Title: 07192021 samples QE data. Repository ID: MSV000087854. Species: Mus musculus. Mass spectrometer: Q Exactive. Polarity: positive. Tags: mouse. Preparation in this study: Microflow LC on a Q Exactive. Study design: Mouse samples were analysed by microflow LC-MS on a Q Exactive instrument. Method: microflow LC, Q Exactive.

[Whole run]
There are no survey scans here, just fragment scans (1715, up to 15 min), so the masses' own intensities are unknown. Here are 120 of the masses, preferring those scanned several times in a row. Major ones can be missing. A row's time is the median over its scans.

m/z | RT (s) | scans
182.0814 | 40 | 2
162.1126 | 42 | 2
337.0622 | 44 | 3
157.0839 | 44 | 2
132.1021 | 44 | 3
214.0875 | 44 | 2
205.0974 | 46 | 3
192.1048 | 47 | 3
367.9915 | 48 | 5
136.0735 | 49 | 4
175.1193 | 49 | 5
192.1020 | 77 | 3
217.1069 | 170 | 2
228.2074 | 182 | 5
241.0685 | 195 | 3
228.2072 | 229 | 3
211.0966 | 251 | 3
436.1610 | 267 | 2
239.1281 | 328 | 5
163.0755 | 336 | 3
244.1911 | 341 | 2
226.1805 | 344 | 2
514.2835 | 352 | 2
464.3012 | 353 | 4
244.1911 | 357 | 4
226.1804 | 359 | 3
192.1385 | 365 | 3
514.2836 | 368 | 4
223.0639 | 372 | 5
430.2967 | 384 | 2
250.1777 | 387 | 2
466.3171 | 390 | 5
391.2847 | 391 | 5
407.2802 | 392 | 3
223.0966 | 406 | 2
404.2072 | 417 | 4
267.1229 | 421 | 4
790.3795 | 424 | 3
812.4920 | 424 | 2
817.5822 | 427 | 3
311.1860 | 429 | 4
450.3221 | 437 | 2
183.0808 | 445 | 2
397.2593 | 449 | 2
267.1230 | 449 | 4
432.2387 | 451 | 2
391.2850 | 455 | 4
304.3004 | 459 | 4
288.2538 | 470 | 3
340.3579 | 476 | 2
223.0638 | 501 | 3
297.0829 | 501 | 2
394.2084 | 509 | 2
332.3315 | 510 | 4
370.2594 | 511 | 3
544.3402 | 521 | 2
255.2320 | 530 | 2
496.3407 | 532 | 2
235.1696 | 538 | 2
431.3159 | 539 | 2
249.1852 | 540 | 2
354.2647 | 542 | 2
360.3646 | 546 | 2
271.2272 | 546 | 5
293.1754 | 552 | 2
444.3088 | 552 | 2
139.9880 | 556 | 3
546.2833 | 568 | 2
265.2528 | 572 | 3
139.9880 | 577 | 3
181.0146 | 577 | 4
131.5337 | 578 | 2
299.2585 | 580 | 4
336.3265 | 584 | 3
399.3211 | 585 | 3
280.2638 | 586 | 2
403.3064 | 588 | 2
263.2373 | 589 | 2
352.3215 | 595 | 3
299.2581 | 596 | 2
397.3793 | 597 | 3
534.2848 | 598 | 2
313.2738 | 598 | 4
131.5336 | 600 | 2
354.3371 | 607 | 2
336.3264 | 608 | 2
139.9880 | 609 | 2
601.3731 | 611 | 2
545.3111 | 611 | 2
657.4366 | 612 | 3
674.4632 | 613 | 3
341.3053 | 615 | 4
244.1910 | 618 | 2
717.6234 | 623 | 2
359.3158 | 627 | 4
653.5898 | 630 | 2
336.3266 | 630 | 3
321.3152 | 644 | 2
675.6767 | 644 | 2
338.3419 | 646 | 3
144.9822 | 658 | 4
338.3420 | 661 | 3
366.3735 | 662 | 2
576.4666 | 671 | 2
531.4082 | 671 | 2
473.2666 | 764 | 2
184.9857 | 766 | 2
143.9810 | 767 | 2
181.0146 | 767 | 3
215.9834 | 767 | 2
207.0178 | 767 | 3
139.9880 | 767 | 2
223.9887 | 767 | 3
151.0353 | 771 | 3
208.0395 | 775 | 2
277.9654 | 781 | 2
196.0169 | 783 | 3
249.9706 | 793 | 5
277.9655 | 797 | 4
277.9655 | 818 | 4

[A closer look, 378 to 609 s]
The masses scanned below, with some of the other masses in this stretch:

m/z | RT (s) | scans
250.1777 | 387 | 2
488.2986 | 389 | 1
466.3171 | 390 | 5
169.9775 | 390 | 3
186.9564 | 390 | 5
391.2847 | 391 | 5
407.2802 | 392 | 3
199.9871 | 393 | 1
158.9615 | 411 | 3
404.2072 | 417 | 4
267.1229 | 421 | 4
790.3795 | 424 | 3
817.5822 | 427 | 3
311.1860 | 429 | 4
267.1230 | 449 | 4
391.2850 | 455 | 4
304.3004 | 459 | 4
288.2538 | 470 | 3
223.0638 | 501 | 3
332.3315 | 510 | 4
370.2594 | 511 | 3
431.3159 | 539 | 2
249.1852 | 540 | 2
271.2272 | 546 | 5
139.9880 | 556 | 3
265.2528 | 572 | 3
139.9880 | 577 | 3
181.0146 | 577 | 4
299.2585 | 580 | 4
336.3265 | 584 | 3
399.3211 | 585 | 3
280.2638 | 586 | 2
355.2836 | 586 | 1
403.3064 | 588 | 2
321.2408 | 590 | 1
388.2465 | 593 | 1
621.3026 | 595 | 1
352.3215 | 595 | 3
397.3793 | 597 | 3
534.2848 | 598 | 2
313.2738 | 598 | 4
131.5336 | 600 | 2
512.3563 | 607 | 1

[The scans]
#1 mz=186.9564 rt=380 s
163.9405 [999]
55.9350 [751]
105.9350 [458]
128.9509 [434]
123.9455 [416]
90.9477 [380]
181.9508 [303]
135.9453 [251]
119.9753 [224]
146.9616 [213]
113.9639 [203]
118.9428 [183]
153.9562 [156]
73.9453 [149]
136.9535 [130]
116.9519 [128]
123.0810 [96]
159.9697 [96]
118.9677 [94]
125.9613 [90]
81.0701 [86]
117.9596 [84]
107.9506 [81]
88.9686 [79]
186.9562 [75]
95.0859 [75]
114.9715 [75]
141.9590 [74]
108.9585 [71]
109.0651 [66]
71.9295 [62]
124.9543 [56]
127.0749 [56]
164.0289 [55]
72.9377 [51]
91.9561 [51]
Likely inorganic or metal-containing ion. Estimated probability 0.80.

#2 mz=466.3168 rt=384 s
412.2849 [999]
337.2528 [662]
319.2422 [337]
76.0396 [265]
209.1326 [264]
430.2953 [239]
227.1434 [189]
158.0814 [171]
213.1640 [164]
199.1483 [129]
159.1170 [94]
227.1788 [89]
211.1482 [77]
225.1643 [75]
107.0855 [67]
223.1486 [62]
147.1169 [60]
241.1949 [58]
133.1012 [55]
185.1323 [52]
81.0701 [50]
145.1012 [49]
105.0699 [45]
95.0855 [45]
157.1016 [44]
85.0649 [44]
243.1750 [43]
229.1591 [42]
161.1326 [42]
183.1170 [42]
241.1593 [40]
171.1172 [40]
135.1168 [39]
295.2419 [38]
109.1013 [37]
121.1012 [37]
Level 2: glycocholic acid | C26H43NO6 | [M+H]+ | CC(CCC(=O)NCC(=O)O)C1CCC2C3C(O)CC4CC(O)CCC4(C)C3CC(O)C12C. (Steroids and steroid derivatives).
Peaks:
76.0396 = C2H6NO2+
81.0701 = C6H9+
85.0649 = C5H9O+
95.0855 = C7H11+
105.0699 = C8H9+
107.0855 = C8H11+
109.1013 = C8H13+
121.1012 = C9H13+
133.1012 = C10H13+
135.1168 = C10H15+
145.1012 = C11H13+
147.1169 = C11H15+
157.1016 = C12H13+
158.0814 = C7H12NO3+ (*C(C)CCC(=O)NCC(=O)O)
159.1170 = C12H15+
161.1326 = C12H17+
171.1172 = C13H15+
183.1170 = C14H15+
185.1323 = C14H17+
199.1483 = C15H19+
209.1326 = C16H17+
211.1482 = C16H19+
213.1640 = C16H21+
223.1486 = C17H19+
225.1643 = C17H21+
227.1434 = C16H19O+
227.1788 = C17H23+
241.1593 = C17H21O+
241.1949 = C18H25+
243.1750 = C17H23O+
319.2422 = C24H31+
337.2528 = C24H33O+
412.2849 = C26H38NO3+ (loss of 3 H2O)
430.2953 = C26H40NO4+ (loss of 2 H2O)

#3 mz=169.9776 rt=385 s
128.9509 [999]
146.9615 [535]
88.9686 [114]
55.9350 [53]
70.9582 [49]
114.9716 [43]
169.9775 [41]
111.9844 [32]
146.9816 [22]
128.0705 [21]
Likely inorganic or metal-containing ion. Estimated probability 0.80.

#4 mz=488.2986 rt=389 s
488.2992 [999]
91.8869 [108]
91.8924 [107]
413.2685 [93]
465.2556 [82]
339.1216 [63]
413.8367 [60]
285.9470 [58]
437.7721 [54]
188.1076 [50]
Comes out with scan 2, and the two masses fit one molecule, C26H43NO6, as [M+H]+ there and [M+Na]+ here. So this ion is probably C26H43NNaO6+.

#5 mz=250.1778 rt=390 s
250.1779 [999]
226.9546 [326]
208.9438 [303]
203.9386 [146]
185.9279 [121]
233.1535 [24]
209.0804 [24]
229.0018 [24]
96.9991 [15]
Likely inorganic or metal-containing ion. Estimated probability 0.80.

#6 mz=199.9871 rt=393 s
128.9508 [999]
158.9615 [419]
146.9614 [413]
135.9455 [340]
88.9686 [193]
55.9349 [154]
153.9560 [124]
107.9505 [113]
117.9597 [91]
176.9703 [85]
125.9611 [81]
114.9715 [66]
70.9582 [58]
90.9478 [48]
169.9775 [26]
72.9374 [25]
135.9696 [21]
Likely inorganic or metal-containing ion. Estimated probability 0.80.

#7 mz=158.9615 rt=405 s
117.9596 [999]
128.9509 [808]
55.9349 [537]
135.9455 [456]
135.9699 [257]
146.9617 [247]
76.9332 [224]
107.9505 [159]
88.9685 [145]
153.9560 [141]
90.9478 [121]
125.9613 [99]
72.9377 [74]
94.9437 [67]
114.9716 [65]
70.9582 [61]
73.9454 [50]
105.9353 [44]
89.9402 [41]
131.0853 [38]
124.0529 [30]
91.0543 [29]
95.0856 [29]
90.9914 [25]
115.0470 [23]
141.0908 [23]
Likely salt cluster ion. Estimated probability 0.80.

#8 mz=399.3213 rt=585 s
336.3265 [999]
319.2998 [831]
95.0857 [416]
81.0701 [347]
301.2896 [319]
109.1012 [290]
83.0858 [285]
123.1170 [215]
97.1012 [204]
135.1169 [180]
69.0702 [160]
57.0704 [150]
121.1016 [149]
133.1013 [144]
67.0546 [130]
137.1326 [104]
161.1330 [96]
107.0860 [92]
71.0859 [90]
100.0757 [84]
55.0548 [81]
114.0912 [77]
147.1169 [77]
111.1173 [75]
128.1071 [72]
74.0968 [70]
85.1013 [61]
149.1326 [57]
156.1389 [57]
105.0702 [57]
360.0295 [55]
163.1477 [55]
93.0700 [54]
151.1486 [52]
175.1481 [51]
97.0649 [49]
Formula candidates: C22H43N2O4+, score 0.53. If right, neutral C22H42N2O4, [M+H]+. If C22H43N2O4+: assigned ions: 175.1481 C13H19+, 163.1477 C12H19+, 161.1330 C12H17+, 156.1389 C9H18NO+, 151.1486 C11H19+, 149.1326 C11H17+, 147.1169 C11H15+, 137.1326 C10H17+, 135.1169 C10H15+, 133.1013 C10H13+, 128.1071 C7H14NO+, 123.1170 C9H15+, 121.1016 C9H13+, 114.0912 C6H12NO+, 111.1173 C8H15+, 109.1012 C8H13+, 107.0860 C8H11+, 105.0702 C8H9+, 100.0757 C5H10NO+, 97.1012 C7H13+, 97.0649 C6H9O+, 95.0857 C7H11+, 93.0700 C7H9+, 85.1013 C6H13+, 83.0858 C6H11+, 81.0701 C6H9+, 74.0968 C4H12N+, 71.0859 C5H11+, 69.0702 C5H9+, 67.0546 C5H7+, 57.0704 C4H9+, 55.0548 C4H7+.

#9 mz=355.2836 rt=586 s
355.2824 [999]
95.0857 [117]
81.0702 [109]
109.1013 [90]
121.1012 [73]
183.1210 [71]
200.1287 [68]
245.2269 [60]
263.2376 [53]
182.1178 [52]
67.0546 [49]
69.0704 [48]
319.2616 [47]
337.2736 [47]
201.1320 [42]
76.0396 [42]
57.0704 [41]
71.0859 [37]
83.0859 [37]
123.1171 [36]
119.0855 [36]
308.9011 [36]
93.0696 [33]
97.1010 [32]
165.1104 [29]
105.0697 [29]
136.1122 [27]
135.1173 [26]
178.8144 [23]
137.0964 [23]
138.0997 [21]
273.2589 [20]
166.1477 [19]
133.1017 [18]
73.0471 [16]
Neutral losses: H2O to 337.2736, 2 H2O to 319.2616. Low-mass fragments fit 137.0964 C9H13O+, 136.1122 C9H14N+, 135.1173 C10H15+, 133.1017 C10H13+, 123.1171 C9H15+, 121.1012 C9H13+, 119.0855 C9H11+, 109.1013 C8H13+, 105.0697 C8H9+, 97.1010 C7H13+, 95.0857 C7H11+, 93.0696 C7H9+, 83.0859 C6H11+, 81.0702 C6H9+, 76.0396 C2H6NO2+, 71.0859 C5H11+, 69.0704 C5H9+, 67.0546 C5H7+, 57.0704 C4H9+.

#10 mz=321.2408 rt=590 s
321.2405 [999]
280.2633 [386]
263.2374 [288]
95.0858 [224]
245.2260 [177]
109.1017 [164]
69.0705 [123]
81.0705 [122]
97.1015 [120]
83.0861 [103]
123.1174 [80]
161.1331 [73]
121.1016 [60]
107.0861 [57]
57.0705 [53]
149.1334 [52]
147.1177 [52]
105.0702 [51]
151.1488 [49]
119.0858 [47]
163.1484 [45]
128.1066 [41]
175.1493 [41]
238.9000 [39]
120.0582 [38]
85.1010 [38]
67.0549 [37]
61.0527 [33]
C18H34NaO3+; most likely C18H34O3 as [M+Na]+. No structure assigned. Estimated probability 0.73. Likely class: Fatty Acyls. This ion alone may not settle the call.
Peaks:
57.0705 = C4H9+
67.0549 = C5H7+
69.0705 = C5H9+
81.0705 = C6H9+
83.0861 = C6H11+
85.1010 = C6H13+
95.0858 = C7H11+
97.1015 = C7H13+
105.0702 = C8H9+
107.0861 = C8H11+
109.1017 = C8H13+
119.0858 = C9H11+
121.1016 = C9H13+
123.1174 = C9H15+
147.1177 = C11H15+
149.1334 = C11H17+
151.1488 = C11H19+
161.1331 = C12H17+
163.1484 = C12H19+
175.1493 = C13H19+
245.2260 = C18H29+
263.2374 = C18H31O+
321.2405 = C18H34NaO3+ (precursor)

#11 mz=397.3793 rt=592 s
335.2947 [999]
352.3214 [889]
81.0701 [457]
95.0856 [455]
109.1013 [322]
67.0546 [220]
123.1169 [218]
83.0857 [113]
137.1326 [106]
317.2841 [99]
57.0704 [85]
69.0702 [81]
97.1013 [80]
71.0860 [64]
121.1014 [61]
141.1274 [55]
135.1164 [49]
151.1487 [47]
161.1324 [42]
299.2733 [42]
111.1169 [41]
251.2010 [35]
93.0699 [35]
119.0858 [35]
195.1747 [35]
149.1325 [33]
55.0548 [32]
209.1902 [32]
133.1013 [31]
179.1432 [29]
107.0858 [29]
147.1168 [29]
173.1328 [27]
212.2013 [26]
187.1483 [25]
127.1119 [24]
Neutral losses: C2H7N to 352.3214. Low-mass fragments fit 141.1274 C9H17O+, 137.1326 C10H17+, 123.1169 C9H15+, 121.1014 C9H13+, 109.1013 C8H13+, 97.1013 C7H13+, 95.0856 C7H11+, 83.0857 C6H11+, 81.0701 C6H9+, 71.0860 C5H11+, 69.0702 C5H9+, 67.0546 C5H7+, 57.0704 C4H9+. Formula candidates: C24H49N2O2+, score 0.27.

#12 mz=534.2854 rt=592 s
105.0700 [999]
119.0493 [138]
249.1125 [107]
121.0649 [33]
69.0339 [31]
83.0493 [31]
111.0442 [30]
Formula candidates: C32H40NO6+, score 0.81. If C32H40NO6+: fragment formulas: 249.1125 C14H17O4+, 119.0493 C8H7O+, 105.0700 C8H9+.

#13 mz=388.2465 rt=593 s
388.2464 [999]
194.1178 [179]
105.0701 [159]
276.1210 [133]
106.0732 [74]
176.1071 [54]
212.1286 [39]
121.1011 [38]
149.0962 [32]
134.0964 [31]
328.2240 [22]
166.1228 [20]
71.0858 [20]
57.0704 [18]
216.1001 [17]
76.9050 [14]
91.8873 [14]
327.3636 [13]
Ion formula probably C21H35NNaO4+. Estimated probability 0.59.
Peaks:
57.0704 = C4H9+
71.0858 = C5H11+
105.0701 = C8H9+
121.1011 = C9H13+
134.0964 = C9H12N+
149.0962 = C10H13O+
166.1228 = C10H16NO+
176.1071 = C11H14NO+
194.1178 = C11H16NO2+
212.1286 = C11H18NO3+
216.1001 = C11H15NNaO2+
276.1210 = C13H19NNaO4+
328.2240 = C19H31NNaO2+ (loss of C2H4O2)
388.2464 = C21H35NNaO4+ (precursor)

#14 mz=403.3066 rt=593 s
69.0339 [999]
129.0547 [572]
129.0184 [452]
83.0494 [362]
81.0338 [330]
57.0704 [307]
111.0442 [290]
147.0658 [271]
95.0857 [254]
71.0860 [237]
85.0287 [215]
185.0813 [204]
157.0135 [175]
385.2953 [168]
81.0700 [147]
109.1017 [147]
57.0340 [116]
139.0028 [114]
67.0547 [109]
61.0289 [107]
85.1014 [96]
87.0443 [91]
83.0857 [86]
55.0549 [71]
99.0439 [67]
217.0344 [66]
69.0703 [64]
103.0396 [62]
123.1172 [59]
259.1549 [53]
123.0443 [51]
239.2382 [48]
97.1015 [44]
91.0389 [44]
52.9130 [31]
Tentatively Span 40, CCCCCCCCCCCCCCCC(=O)OCC(O)C1OCC(O)C1O or a related isomer (C22H42O6, [M+H]+). Estimated probability 0.65. Likely class: Fatty Acyls.
Peaks:
55.0549 = C4H7+
57.0340 = C3H5O+
57.0704 = C4H9+
61.0289 = C2H5O2+
67.0547 = C5H7+
69.0339 = C4H5O+
69.0703 = C5H9+
71.0860 = C5H11+
81.0338 = C5H5O+
81.0700 = C6H9+
83.0494 = C5H7O+
83.0857 = C6H11+
85.0287 = C4H5O2+
85.1014 = C6H13+
87.0443 = C4H7O2+
91.0389 = C3H7O3+
95.0857 = C7H11+
97.1015 = C7H13+
99.0439 = C5H7O2+
103.0396 = C4H7O3+
109.1017 = C8H13+
111.0442 = C6H7O2+
123.0443 = C7H7O2+
123.1172 = C9H15+
129.0184 = C5H5O4+
129.0547 = C6H9O3+
147.0658 = C6H11O4+
185.0813 = C9H13O4+
239.2382 = C16H31O+
259.1549 = C13H23O5+
385.2953 = C22H41O5+ (loss of H2O)

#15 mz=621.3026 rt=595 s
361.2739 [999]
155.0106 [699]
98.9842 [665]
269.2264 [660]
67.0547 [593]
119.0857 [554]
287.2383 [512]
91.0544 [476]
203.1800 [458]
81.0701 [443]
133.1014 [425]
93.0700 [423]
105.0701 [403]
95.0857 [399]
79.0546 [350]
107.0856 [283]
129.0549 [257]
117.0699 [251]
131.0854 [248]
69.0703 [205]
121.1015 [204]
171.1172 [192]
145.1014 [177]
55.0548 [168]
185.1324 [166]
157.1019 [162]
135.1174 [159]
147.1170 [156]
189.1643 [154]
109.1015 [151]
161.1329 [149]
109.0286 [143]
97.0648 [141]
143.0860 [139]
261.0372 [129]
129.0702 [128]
Tentatively the lipid LPI 20:4 (C29H49O12P, [M+H]+). Estimated probability 0.64.
Peaks:
55.0548 = C4H7+
67.0547 = C5H7+
69.0703 = C5H9+
79.0546 = C6H7+
81.0701 = C6H9+
91.0544 = C7H7+
93.0700 = C7H9+
95.0857 = C7H11+
97.0648 = C6H9O+
98.9842 = H4O4P+
105.0701 = C8H9+
107.0856 = C8H11+
109.0286 = C6H5O2+
109.1015 = C8H13+
117.0699 = C9H9+
119.0857 = C9H11+
121.1015 = C9H13+
129.0549 = C6H9O3+
129.0702 = C10H9+
131.0854 = C10H11+
133.1014 = C10H13+
135.1174 = C10H15+
143.0860 = C11H11+
145.1014 = C11H13+
147.1170 = C11H15+
155.0106 = C3H8O5P+
157.1019 = C12H13+
161.1329 = C12H17+
171.1172 = C13H15+
185.1324 = C14H17+
189.1643 = C14H21+
203.1800 = C15H23+
261.0372 = C6H14O9P+
269.2264 = C20H29+
287.2383 = C20H31O+
361.2739 = C23H37O3+

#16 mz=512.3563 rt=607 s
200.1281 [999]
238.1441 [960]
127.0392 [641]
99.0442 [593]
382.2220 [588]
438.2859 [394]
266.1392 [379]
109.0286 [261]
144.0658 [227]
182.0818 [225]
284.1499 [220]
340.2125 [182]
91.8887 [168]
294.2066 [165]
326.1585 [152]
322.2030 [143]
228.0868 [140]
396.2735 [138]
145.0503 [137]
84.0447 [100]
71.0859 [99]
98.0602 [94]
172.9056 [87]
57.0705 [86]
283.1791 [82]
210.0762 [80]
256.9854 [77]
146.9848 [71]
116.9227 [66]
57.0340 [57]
Ion formula probably C28H50NO7+. Estimated probability 0.64.
Peaks:
57.0340 = C3H5O+
57.0705 = C4H9+
71.0859 = C5H11+
84.0447 = C4H6NO+
98.0602 = C5H8NO+
99.0442 = C5H7O2+
109.0286 = C6H5O2+
127.0392 = C6H7O3+
144.0658 = C6H10NO3+
145.0503 = C6H9O4+
182.0818 = C9H12NO3+
200.1281 = C10H18NO3+
210.0762 = C10H12NO4+
228.0868 = C10H14NO5+
238.1441 = C13H20NO3+
266.1392 = C14H20NO4+
284.1499 = C14H22NO5+
294.2066 = C17H28NO3+
340.2125 = C18H30NO5+
382.2220 = C20H32NO6+
396.2735 = C22H38NO5+
438.2859 = C24H40NO6+ (loss of C4H10O)

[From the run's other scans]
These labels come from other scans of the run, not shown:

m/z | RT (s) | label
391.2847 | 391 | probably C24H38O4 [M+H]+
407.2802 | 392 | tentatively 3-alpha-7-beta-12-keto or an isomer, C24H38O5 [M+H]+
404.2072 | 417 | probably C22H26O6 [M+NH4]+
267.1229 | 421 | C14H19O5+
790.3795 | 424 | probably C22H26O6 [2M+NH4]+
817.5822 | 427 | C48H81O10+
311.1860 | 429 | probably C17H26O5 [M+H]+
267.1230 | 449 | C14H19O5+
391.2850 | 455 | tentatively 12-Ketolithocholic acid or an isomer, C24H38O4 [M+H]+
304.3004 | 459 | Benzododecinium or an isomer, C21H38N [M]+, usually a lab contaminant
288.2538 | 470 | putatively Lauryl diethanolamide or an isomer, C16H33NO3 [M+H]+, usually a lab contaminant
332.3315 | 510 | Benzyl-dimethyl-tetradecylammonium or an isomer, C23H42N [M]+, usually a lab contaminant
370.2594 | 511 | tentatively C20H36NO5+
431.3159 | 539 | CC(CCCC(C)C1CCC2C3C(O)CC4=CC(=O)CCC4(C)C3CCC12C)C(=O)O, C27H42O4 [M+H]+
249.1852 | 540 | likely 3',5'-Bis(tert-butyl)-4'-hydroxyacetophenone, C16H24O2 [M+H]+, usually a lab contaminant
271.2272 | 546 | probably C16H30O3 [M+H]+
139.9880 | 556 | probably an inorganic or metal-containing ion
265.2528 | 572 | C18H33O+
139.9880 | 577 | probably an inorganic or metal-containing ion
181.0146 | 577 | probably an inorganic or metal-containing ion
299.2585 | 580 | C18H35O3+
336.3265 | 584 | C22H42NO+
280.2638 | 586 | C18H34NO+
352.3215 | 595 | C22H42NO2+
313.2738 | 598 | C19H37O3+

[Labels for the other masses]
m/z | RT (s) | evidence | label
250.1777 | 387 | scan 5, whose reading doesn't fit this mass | not assigned
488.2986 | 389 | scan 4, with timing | probably [M+Na]+ of the molecule that gives 466.3171 (putatively glycocholic acid)
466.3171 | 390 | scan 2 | putatively glycocholic acid, C26H43NO6 [M+H]+
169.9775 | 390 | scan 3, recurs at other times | probably an inorganic or metal-containing ion (perhaps background, or a peak's tail)
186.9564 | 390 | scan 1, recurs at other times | probably an inorganic or metal-containing ion (perhaps background, or a peak's tail)
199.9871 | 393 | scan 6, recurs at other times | probably an inorganic or metal-containing ion (perhaps background, or a peak's tail)
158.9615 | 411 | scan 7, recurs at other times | probably a salt cluster ion (perhaps background, or a peak's tail)
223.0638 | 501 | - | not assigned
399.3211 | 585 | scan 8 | not assigned
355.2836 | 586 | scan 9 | not assigned
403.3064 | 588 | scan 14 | tentatively Span 40 or an isomer, C22H42O6 [M+H]+, usually a lab contaminant
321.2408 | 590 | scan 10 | probably C18H34O3 [M+Na]+
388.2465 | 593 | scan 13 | tentatively C21H35NNaO4+
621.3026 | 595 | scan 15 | tentatively LPI 20:4, C29H49O12P [M+H]+
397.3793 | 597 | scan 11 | not assigned
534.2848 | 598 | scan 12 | not assigned
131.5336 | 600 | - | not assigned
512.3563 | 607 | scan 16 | tentatively C28H50NO7+

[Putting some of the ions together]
- At 390 s, 2 masses probably come from one molecule, putatively glycocholic acid (C26H43NO6): 466.3171 [M+H]+ and 488.2986 [M+Na]+.